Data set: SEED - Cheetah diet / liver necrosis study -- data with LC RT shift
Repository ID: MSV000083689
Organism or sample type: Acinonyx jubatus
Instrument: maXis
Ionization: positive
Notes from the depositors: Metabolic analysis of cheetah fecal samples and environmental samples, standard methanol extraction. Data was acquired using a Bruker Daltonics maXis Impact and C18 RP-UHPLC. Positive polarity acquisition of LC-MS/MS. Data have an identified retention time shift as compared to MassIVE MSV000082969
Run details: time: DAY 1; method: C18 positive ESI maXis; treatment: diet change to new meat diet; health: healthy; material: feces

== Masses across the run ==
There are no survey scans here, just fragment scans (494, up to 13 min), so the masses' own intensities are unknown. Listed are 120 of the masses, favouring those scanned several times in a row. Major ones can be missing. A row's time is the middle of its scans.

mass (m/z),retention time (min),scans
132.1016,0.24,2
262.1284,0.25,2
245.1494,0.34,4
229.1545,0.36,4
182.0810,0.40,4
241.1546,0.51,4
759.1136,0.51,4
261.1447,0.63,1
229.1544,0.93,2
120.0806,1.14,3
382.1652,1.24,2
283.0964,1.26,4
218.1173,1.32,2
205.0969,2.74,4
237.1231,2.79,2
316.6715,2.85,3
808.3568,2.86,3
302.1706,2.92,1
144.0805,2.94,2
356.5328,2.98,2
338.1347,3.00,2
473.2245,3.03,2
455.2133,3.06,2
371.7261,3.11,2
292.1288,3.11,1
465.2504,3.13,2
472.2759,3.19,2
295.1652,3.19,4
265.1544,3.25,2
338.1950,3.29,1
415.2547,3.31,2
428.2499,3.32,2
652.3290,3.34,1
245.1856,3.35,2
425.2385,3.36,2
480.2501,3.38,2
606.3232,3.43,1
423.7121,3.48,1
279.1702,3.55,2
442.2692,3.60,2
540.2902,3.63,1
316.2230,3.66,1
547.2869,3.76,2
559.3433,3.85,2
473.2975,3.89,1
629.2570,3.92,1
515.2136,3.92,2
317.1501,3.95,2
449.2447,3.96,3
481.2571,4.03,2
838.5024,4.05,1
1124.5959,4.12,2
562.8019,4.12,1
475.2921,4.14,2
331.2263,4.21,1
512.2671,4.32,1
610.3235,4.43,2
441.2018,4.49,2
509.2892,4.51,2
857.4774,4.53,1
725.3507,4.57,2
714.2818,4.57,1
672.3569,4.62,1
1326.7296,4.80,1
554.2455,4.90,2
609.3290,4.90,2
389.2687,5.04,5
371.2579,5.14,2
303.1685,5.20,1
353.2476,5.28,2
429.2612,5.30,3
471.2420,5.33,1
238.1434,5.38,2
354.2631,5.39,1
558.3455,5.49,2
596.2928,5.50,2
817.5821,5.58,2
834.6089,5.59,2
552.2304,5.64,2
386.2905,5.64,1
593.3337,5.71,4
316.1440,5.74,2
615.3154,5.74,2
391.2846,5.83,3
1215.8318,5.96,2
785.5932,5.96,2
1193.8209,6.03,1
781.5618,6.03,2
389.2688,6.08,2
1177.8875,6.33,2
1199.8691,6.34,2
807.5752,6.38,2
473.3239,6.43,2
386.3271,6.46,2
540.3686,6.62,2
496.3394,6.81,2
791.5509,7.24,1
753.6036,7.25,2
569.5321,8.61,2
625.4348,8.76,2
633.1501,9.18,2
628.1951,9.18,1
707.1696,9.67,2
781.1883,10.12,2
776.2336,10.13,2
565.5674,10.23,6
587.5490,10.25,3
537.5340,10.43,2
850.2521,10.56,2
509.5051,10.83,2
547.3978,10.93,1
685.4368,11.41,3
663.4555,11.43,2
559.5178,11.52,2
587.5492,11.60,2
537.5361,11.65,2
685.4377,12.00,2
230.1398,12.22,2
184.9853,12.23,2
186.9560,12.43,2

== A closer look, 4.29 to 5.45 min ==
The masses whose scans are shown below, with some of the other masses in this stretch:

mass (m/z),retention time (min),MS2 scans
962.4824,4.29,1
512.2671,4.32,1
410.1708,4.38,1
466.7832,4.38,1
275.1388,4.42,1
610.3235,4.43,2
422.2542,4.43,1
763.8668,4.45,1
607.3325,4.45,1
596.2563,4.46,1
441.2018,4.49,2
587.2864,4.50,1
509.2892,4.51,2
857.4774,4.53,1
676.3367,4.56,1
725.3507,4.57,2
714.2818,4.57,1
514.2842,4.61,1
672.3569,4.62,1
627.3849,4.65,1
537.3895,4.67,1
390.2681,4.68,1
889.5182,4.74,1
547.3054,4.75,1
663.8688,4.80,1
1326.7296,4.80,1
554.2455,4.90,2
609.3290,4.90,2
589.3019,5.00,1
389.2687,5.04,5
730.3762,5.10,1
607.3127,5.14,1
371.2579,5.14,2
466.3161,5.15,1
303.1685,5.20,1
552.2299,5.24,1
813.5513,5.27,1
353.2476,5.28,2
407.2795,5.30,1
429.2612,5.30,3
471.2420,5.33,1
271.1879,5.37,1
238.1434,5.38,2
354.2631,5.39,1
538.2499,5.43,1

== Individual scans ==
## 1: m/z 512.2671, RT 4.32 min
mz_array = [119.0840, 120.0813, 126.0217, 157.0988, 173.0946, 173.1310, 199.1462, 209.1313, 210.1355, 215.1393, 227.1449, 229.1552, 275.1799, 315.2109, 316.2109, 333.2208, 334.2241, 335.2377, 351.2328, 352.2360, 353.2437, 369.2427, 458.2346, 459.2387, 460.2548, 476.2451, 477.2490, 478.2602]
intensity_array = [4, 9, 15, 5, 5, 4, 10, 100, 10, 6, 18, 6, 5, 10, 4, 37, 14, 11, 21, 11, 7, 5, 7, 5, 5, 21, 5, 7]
Ion C26H42NO7S+, likely [M+H]+ of C26H41NO7S; structure open. Likely class: Steroids and steroid derivatives.
Chance of each structure for C26H41NO7S [M+H]+:
CC(CCC(=O)NCCS(=O)(=O)O)C1CCC2C3C(O)CC4=CC(=O)CCC4(C)C3CC(O)C12C (in silico): 11%
not listed: 89%
Fragment ions:
120.0813: C8H10N+
126.0217: C2H8NO3S+
209.1313: C16H17+
275.1799: C21H23+
315.2109: C24H27+
316.2109: C16H30NO5+
333.2208: C24H29O+
335.2377: C24H31O+
351.2328: C24H31O2+
369.2427: C24H33O3+
458.2346: C26H36NO4S+ loss of 3 H2O
459.2387: C23H39O7S+ loss of C3H3N
476.2451: C26H38NO5S+ loss of 2 H2O

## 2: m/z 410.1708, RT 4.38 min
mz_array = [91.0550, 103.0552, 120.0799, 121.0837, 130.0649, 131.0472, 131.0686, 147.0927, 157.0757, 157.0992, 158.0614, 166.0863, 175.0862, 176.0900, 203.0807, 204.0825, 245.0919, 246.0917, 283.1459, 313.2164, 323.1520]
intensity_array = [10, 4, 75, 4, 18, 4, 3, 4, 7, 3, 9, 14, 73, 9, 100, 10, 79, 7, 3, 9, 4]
Ion C22H24N3O5+, likely [M+H]+ of C22H23N3O5; structure open. Likely class: Carboxylic acids and derivatives.
Chance of each structure for C22H23N3O5 [M+H]+:
O=C(CC1NC(=O)C(Cc2ccccc2)NC1=O)NC(Cc1ccccc1)C(=O)O (in silico): 17%
not listed: 83%
Fragment ions:
91.0550: C7H7+
120.0799: C8H10N+
130.0649: C9H8N+
157.0757: C10H9N2+
166.0863: C9H12NO2+
175.0862: C10H11N2O+
203.0807: C11H11N2O2+
245.0919: C13H13N2O3+
246.0917: C17H12NO+

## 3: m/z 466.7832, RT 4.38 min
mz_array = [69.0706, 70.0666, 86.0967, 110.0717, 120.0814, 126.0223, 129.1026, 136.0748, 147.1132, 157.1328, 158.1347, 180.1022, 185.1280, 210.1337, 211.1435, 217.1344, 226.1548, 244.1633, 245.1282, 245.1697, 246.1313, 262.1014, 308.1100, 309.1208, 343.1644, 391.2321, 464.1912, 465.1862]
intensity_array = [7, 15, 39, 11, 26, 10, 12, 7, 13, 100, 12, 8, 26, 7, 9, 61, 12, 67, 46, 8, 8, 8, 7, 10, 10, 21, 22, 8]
Low-mass fragments fit 147.1132 C6H15N2O2+, 129.1026 C6H13N2O+, 86.0967 C5H12N+. Often a marker: 86.0967 (leucine or isoleucine immonium); isomers are possible. No confident formula. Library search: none.

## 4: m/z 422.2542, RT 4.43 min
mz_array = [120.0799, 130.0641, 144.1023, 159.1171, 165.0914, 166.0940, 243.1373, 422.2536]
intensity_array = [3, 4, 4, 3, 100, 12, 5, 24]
The ion is C23H36NO6+.
Fragment ions:
144.1023: C7H14NO2+
165.0914: C10H13O2+
243.1373: C16H19O2+
422.2536: C23H36NO6+ (precursor)

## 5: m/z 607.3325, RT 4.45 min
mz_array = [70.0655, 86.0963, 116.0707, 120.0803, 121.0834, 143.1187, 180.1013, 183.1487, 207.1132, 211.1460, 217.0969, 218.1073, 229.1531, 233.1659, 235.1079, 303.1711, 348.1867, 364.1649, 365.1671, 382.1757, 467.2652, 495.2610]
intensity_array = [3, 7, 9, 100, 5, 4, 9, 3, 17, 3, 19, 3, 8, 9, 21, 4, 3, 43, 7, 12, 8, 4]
Low-mass fragments fit 120.0803 C8H10N+, 116.0707 C5H10NO2+, 86.0963 C5H12N+. Often a marker: 120.0803 (phenylalanine immonium); isomers are possible. No confident formula. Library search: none.

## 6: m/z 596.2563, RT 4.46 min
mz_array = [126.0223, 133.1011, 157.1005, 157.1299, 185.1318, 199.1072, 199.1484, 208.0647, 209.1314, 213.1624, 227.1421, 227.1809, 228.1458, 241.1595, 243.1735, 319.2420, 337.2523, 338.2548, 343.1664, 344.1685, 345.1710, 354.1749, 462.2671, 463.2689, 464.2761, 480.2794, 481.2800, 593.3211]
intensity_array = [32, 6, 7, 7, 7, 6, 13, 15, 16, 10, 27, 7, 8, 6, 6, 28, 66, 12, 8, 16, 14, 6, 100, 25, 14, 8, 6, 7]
The ion is C26H46NO10S2+. Likely class: Steroids and steroid derivatives.
Fragment ions:
126.0223: C2H8NO3S+
133.1011: C10H13+
157.1005: C12H13+
185.1318: C14H17+
199.1484: C15H19+
209.1314: C16H17+
227.1421: C16H19O+
243.1735: C17H23O+
319.2420: C24H31+
337.2523: C24H33O+
481.2800: C26H41O8+

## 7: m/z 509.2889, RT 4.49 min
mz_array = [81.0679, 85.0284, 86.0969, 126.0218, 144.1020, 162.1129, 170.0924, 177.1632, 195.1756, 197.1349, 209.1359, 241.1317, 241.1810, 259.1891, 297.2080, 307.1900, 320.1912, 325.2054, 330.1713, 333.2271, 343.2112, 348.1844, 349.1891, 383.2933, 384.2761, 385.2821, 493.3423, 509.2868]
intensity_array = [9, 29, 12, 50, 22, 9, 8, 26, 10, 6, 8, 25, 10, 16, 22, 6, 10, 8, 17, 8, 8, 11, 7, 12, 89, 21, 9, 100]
Ion C23H45N2O8S+, likely [M+H]+ of C23H44N2O8S; structure open.

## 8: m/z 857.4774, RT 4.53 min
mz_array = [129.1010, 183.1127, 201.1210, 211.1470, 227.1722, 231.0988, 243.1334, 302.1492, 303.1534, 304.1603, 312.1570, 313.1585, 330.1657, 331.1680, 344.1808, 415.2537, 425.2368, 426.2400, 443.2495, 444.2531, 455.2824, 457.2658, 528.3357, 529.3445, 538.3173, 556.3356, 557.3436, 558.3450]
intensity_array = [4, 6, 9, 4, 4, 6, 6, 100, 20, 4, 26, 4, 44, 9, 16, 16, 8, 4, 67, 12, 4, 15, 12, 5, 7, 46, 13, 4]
Best ion formula, uncertain: C42H65N8O11+.
Fragment ions:
183.1127: C9H15N2O2+
211.1470: C16H19+
231.0988: C10H11N6O+
243.1334: C11H19N2O4+
302.1492: C16H20N3O3+
304.1603: C11H22N5O5+
312.1570: C15H18N7O+
344.1808: C15H26N3O6+
425.2368: C19H37O10+

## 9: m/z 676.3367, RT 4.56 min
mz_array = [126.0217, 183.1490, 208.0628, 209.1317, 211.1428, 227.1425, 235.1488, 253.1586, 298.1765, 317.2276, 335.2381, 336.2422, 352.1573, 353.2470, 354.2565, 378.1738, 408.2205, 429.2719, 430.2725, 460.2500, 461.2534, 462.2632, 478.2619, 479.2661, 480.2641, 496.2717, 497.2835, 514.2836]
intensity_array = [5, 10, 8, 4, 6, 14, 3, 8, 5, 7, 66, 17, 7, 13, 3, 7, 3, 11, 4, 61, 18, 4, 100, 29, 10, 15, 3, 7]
Ion C32H54NO12S+, likely [M+H]+ of C32H53NO12S; structure open. Likely class: Steroids and steroid derivatives.
Fragment ions:
126.0217: C2H8NO3S+
208.0628: C7H14NO4S+
209.1317: C16H17+
227.1425: C16H19O+
253.1586: C18H21O+
352.1573: C18H26NO4S+
353.2470: C24H33O2+
378.1738: C20H28NO4S+
429.2719: C22H39NO7+•
478.2619: C26H40NO5S+
496.2717: C26H42NO6S+
514.2836: C26H44NO7S+

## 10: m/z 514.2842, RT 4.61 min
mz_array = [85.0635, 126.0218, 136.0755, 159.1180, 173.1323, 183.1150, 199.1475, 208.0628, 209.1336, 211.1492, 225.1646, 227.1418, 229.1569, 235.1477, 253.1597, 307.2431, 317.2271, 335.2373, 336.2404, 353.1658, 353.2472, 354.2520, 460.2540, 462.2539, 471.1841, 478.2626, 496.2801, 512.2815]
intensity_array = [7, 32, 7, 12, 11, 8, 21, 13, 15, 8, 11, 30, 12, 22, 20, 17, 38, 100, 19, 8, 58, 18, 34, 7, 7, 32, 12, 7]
Tentatively 7-oxo-taurodeoxycholate, CC(CCC(=O)NCCS(=O)(=O)O)C1CCC2C3C(=O)CC4CC(O)CCC4(C)C3CC(O)C12C (C26H43NO7S, [M+H]+). Likely class: Steroids and steroid derivatives.
Chance of each structure for C26H43NO7S [M+H]+:
7-oxo-taurodeoxycholate, CC(CCC(=O)NCCS(=O)(=O)O)C1CCC2C3C(=O)CC4CC(O)CCC4(C)C3CC(O)C12C: 67%
not listed: 33%
Fragment ions:
126.0218: C2H8NO3S+
136.0755: C8H10NO+
173.1323: C13H17+
199.1475: C15H19+
208.0628: C7H14NO4S+
227.1418: C16H19O+
235.1477: C18H19+
317.2271: C24H29+
335.2373: C24H31O+
353.2472: C24H33O2+
478.2626: C26H40NO5S+ loss of 2 H2O

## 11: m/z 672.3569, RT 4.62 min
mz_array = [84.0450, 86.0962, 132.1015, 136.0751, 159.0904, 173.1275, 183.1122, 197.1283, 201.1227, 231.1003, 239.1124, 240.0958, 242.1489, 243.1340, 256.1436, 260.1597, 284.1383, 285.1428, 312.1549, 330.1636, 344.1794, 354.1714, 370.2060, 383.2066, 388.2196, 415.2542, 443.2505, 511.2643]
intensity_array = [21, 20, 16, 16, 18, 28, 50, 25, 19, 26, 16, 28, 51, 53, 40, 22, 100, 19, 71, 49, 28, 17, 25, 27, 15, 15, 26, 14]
Low-mass fragments fit 132.1015 C6H14NO2+, 86.0962 C5H12N+. Often a marker: 86.0962 (leucine or isoleucine immonium); isomers are possible. No confident formula. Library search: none.

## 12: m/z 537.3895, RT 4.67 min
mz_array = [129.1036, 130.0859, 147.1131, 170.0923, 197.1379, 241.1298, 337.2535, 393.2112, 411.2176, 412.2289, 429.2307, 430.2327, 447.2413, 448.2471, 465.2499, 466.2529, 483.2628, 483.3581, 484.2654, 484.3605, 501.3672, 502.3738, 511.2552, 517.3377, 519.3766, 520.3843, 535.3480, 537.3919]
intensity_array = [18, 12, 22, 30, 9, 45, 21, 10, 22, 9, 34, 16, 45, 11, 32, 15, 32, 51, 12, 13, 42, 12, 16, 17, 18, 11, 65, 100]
Best ion formula, uncertain: C30H53N2O6+.

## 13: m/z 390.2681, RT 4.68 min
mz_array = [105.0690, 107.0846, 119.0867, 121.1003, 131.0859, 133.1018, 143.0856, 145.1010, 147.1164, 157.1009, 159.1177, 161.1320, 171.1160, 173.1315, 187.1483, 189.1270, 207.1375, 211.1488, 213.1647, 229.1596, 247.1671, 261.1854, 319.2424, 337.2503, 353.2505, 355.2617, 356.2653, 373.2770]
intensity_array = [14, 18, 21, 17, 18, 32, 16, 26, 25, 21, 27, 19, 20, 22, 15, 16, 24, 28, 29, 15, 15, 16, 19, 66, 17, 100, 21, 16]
Low-mass fragments fit 171.1160 C13H15+, 161.1320 C12H17+, 157.1009 C12H13+, 147.1164 C11H15+, 145.1010 C11H13+, 143.0856 C11H11+, 131.0859 C10H11+. No confident formula. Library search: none.

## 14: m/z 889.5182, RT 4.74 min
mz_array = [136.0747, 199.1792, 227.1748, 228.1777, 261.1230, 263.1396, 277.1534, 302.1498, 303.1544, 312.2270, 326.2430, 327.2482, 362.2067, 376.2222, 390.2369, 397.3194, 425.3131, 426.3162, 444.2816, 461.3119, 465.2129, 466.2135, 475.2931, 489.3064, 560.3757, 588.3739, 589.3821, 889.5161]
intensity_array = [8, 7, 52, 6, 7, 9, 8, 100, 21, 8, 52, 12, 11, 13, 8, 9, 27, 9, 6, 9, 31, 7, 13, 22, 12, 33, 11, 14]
[M+H]+ of C47H68N8O9; a weak lead is CC(C)CC(N)C(=O)NC(CC(C)C)C(=O)NC(C(=O)NC(C(=O)NC(Cc1ccc(O)cc1)C(=O)N1CCCC1C(=O)NC(Cc1c[nH]c2ccccc12)C(=O)O)C(C)C)C(C)C or something close to it. Likely class: Polypeptides.
Fragment ions:
136.0747: C8H10NO+
227.1748: C12H23N2O2+
261.1230: C14H17N2O3+
263.1396: C14H19N2O3+
277.1534: C15H21N2O3+
302.1498: C16H20N3O3+
312.2270: C16H30N3O3+
326.2430: C17H32N3O3+
362.2067: C19H28N3O4+
376.2222: C20H30N3O4+
444.2816: C20H38N5O6+
588.3739: C31H50N5O6+
889.5161: C47H69N8O9+ (precursor)

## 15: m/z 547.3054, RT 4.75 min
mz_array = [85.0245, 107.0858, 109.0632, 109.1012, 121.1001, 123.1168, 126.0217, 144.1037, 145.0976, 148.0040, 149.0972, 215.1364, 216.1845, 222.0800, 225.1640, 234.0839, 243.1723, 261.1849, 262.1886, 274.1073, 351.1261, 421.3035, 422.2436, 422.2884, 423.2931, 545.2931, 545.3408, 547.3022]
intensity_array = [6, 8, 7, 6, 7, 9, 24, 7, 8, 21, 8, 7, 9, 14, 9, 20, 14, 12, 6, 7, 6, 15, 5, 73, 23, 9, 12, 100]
Low-mass fragments fit 145.0976 C6H13N2O2+, 123.1168 C9H15+, 109.1012 C8H13+, 107.0858 C8H11+. No confident formula. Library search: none.

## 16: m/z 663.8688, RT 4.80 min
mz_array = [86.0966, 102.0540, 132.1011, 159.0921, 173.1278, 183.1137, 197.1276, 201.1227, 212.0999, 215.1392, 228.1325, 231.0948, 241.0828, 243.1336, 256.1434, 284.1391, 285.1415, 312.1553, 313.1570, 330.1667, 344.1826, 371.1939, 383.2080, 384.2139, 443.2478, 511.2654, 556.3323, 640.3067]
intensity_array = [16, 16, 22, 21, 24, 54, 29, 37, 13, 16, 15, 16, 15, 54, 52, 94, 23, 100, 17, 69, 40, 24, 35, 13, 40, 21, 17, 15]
Low-mass fragments fit 159.0921 C10H11N2+, 86.0966 C5H12N+. Often a marker: 159.0921 (tryptophan immonium), 86.0966 (leucine or isoleucine immonium); isomers are possible. No confident formula. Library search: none.

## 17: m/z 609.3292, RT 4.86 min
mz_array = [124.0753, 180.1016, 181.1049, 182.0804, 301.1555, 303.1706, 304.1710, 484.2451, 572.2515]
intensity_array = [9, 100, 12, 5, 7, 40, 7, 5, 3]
Ion C33H45N4O7+, likely [M+H]+ of C33H44N4O7; structure open. Likely class: Tetrapyrroles and derivatives.
Fragment ions:
124.0753: C7H10NO+
180.1016: C10H14NO2+
182.0804: C9H12NO3+
301.1555: C17H21N2O3+
303.1706: C17H23N2O3+

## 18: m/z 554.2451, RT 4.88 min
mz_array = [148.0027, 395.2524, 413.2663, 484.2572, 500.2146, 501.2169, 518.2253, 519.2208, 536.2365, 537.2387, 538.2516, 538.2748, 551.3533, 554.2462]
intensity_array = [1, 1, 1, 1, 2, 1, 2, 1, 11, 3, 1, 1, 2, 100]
Tentative formulas, best first: C27H37N3NaO8+ 0.09. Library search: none.

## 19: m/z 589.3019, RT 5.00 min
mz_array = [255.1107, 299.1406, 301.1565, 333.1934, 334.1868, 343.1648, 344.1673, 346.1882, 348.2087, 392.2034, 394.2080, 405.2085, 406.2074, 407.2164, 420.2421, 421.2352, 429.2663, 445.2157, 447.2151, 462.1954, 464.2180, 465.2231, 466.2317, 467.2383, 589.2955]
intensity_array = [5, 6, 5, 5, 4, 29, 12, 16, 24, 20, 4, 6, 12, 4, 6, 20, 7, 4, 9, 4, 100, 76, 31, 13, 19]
Ion C33H41N4O6+, likely [M+H]+ of C33H40N4O6; structure open. Likely class: Tetrapyrroles and derivatives.
Chance of each structure for C33H40N4O6 [M+H]+:
CC=C1C(=CC2=NC(=Cc3[nH]c(CC4NC(=O)C(CC)=C4C)c(C)c3CCC(=O)O)C(CCC(=O)O)=C2C)NC(=O)C1C (in silico): 13%
not listed: 87%
Fragment ions:
343.1648: C19H23N2O4+
346.1882: C19H26N2O4+•
348.2087: C24H28O2+•
392.2034: C19H28N4O5+•
420.2421: C29H30N3+
447.2151: C28H31O5+
464.2180: C26H30N3O5+
466.2317: C26H32N3O5+
589.2955: C33H41N4O6+ (precursor)

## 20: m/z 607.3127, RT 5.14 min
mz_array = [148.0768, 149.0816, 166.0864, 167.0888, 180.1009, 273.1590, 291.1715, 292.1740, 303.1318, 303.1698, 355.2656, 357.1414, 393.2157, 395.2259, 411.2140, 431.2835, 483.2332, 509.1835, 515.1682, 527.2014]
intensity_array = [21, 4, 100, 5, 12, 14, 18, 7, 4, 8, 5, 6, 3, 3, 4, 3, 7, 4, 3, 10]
Ion C33H43N4O7+, likely [M+H]+ of C33H42N4O7; structure open. Likely class: Tetrapyrroles and derivatives.
Fragment ions:
166.0864: C9H12NO2+
180.1009: C10H14NO2+
273.1590: C16H21N2O2+
291.1715: C19H21N3+•
303.1698: C17H23N2O3+
357.1414: C14H21N4O7+

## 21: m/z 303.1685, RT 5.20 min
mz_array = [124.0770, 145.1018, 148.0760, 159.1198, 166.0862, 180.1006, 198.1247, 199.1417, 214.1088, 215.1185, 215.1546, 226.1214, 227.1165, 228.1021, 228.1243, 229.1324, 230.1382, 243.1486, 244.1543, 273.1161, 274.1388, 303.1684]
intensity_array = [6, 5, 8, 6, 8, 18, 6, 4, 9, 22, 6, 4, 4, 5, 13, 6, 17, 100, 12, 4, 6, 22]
[M+H]+ of C17H22N2O3; a weak lead is CCC1=C(C)C(=O)NC1=Cc1[nH]c(C)c(CCC(=O)O)c1C or something close to it. Likely class: Tetrapyrroles and derivatives.
Chance of each structure for C17H22N2O3 [M+H]+:
CCC1=C(C)C(=O)NC1=Cc1[nH]c(C)c(CCC(=O)O)c1C: 20%
CCC1=C(CC)C(=Cc2[nH]cc(CCC(=O)O)c2C)NC1=O: 4%
CCC1=C(C)C(=O)NC1=Cc1cc(C)c(CCCC(=O)O)[nH]1: 3%
not listed: 73%
Fragment ions:
145.1018: C11H13+
148.0760: C9H10NO+
166.0862: C9H12NO2+
215.1185: C13H15N2O+ loss of C4H8O2
215.1546: C14H19N2+ loss of C3H4O3
226.1214: C15H16NO+ loss of C2H7NO2
228.1021: C14H14NO2+ loss of C3H9NO
229.1324: C14H17N2O+ loss of C3H6O2
243.1486: C15H19N2O+ loss of C2H4O2
303.1684: C17H23N2O3+ (precursor)

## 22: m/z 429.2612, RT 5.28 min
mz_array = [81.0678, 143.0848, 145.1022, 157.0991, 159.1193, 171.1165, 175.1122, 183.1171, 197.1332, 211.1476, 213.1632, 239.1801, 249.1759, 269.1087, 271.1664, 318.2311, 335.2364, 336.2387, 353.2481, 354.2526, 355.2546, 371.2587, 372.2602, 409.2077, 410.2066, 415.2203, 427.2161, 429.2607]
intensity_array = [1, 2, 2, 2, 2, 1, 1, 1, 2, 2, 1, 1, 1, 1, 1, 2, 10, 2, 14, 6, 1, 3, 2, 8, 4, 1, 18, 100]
The ion is C24H38NaO5+. Likely class: Steroids and steroid derivatives.
Fragment ions:
143.0848: C11H11+
171.1165: C13H15+
175.1122: C12H15O+
183.1171: C14H15+
197.1332: C15H17+
211.1476: C16H19+
213.1632: C16H21+
239.1801: C18H23+
271.1664: C16H24NaO2+
335.2364: C24H31O+
353.2481: C24H33O2+
371.2587: C24H35O3+
429.2607: C24H38NaO5+ (precursor)

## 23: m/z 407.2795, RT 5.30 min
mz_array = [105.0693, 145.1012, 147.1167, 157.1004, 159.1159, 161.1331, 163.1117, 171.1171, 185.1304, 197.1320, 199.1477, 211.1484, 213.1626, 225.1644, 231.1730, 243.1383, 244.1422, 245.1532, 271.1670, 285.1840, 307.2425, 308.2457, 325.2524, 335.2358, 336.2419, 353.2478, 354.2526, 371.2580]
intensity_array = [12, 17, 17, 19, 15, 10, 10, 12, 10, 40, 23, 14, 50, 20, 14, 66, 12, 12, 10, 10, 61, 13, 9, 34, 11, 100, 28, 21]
Neutral formula C24H38O5 ([M+H]+); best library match 3-alpha-7-beta-12-keto, SMILES CC(CCC(=O)O)C1CCC2C3C(O)CC4CC(O)CCC4(C)C3CC(=O)C12C. Class: Lipids and lipid-like molecules > Steroids and steroid derivatives.
Fragment ions:
105.0693: C8H9+
145.1012: C11H13+
147.1167: C11H15+
157.1004: C12H13+
159.1159: C12H15+
161.1331: C12H17+
163.1117: C11H15O+
171.1171: C13H15+
197.1320: C15H17+
199.1477: C15H19+
211.1484: C16H19+
213.1626: C16H21+
245.1532: C16H21O2+
307.2425: C23H31+
325.2524: C23H33O+
335.2358: C24H31O+
353.2478: C24H33O2+ loss of 3 H2O
371.2580: C24H35O3+ loss of 2 H2O

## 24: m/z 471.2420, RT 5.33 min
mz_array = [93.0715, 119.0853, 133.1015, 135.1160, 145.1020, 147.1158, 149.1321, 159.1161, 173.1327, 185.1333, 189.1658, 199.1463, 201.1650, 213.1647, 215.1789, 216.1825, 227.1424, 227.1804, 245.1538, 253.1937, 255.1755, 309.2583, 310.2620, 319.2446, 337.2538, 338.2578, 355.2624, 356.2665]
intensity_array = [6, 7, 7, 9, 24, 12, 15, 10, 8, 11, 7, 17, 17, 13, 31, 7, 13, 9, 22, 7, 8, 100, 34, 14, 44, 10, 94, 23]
Ion C24H39O7S+, likely [M+H]+ of C24H38O7S; structure open.

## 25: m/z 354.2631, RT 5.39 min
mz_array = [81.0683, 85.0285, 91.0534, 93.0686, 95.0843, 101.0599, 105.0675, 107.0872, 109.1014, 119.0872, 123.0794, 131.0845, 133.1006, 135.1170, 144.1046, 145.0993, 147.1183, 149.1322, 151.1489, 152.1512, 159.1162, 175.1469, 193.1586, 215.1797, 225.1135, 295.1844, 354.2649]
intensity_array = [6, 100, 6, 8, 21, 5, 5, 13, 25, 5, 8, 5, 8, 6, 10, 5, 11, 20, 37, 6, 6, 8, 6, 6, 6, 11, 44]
The ion is C20H36NO4+. Likely class: Fatty Acyls. This scan alone may not settle the call.
Fragment ions:
85.0285: C4H5O2+
91.0534: C7H7+
101.0599: C5H9O2+
109.1014: C8H13+
123.0794: C8H11O+
131.0845: C10H11+
133.1006: C10H13+
135.1170: C10H15+
149.1322: C11H17+
151.1489: C11H19+
159.1162: C12H15+
175.1469: C13H19+
193.1586: C13H21O+
354.2649: C20H36NO4+ (precursor)

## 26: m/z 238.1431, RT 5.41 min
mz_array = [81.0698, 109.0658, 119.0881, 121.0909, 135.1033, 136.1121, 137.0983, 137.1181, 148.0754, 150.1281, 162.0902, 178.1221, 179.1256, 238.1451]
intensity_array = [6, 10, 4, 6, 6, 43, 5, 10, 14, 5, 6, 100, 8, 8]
Ion C13H20NO3+, likely [M+H]+ of C13H19NO3; structure open.
Fragment ions:
81.0698: C6H9+
136.1121: C9H14N+
148.0754: C9H10NO+ loss of C4H10O2
150.1281: C10H16N+ loss of C3H4O3
162.0902: C10H12NO+ loss of C3H8O2
178.1221: C11H16NO+ loss of C2H4O2
238.1451: C13H20NO3+ (precursor)

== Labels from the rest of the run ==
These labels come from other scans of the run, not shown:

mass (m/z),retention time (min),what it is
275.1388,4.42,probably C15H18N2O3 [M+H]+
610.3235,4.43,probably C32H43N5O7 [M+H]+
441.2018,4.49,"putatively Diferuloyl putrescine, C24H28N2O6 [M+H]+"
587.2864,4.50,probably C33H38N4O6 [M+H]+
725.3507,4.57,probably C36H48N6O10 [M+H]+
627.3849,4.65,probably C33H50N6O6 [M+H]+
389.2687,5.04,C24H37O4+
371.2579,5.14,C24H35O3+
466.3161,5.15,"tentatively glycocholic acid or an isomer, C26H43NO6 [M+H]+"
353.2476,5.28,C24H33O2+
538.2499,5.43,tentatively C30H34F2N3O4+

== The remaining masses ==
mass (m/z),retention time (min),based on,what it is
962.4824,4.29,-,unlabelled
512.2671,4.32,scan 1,probably C26H41NO7S [M+H]+
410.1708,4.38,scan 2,probably C22H23N3O5 [M+H]+
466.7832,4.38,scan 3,unlabelled
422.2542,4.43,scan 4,C23H36NO6+
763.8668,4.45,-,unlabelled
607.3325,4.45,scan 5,unlabelled
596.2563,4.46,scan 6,C26H46NO10S2+
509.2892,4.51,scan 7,probably C23H44N2O8S [M+H]+
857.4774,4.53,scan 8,tentatively C42H65N8O11+
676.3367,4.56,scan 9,probably C32H53NO12S [M+H]+
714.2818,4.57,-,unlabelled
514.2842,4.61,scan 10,"tentatively 7-oxo-taurodeoxycholate, C26H43NO7S [M+H]+"
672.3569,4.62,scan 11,unlabelled
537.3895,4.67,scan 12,tentatively C30H53N2O6+
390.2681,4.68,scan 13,unlabelled
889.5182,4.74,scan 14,"tentatively CC(C)CC(N)C(=O)NC(CC(C)C)C(=O)NC(C(=O)NC(C(=O)NC(Cc1ccc(O)cc1)C(=O)N1CCCC1C(=O)NC(Cc1c[nH]c2ccccc12)C(=O)O)C(C)C)C(C)C or an isomer, C47H68N8O9 [M+H]+"
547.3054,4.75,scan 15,unlabelled
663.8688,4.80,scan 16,unlabelled
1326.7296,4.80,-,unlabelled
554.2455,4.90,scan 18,unlabelled
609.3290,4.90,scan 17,probably C33H44N4O7 [M+H]+
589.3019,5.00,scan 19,probably C33H40N4O6 [M+H]+
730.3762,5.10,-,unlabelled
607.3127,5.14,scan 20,probably C33H42N4O7 [M+H]+
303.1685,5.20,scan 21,"tentatively CCC1=C(C)C(=O)NC1=Cc1[nH]c(C)c(CCC(=O)O)c1C or an isomer, C17H22N2O3 [M+H]+"
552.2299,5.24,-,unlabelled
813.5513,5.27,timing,probably [2M+H]+ of the molecule that gives 407.2795 (putatively 3-alpha-7-beta-12-keto)
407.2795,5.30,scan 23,"putatively 3-alpha-7-beta-12-keto, C24H38O5 [M+H]+"
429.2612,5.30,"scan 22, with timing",probably [M+Na]+ of the molecule that gives 407.2795 (putatively 3-alpha-7-beta-12-keto)
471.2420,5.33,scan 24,probably C24H38O7S [M+H]+
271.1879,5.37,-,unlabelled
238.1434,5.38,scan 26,probably C13H19NO3 [M+H]+
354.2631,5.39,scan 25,probably C20H36NO4+

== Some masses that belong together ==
- At 5.30 min, 3 masses probably come from one molecule, putatively 3-alpha-7-beta-12-keto (C24H38O5): 407.2795 [M+H]+, 429.2612 [M+Na]+ and 813.5513 [2M+H]+.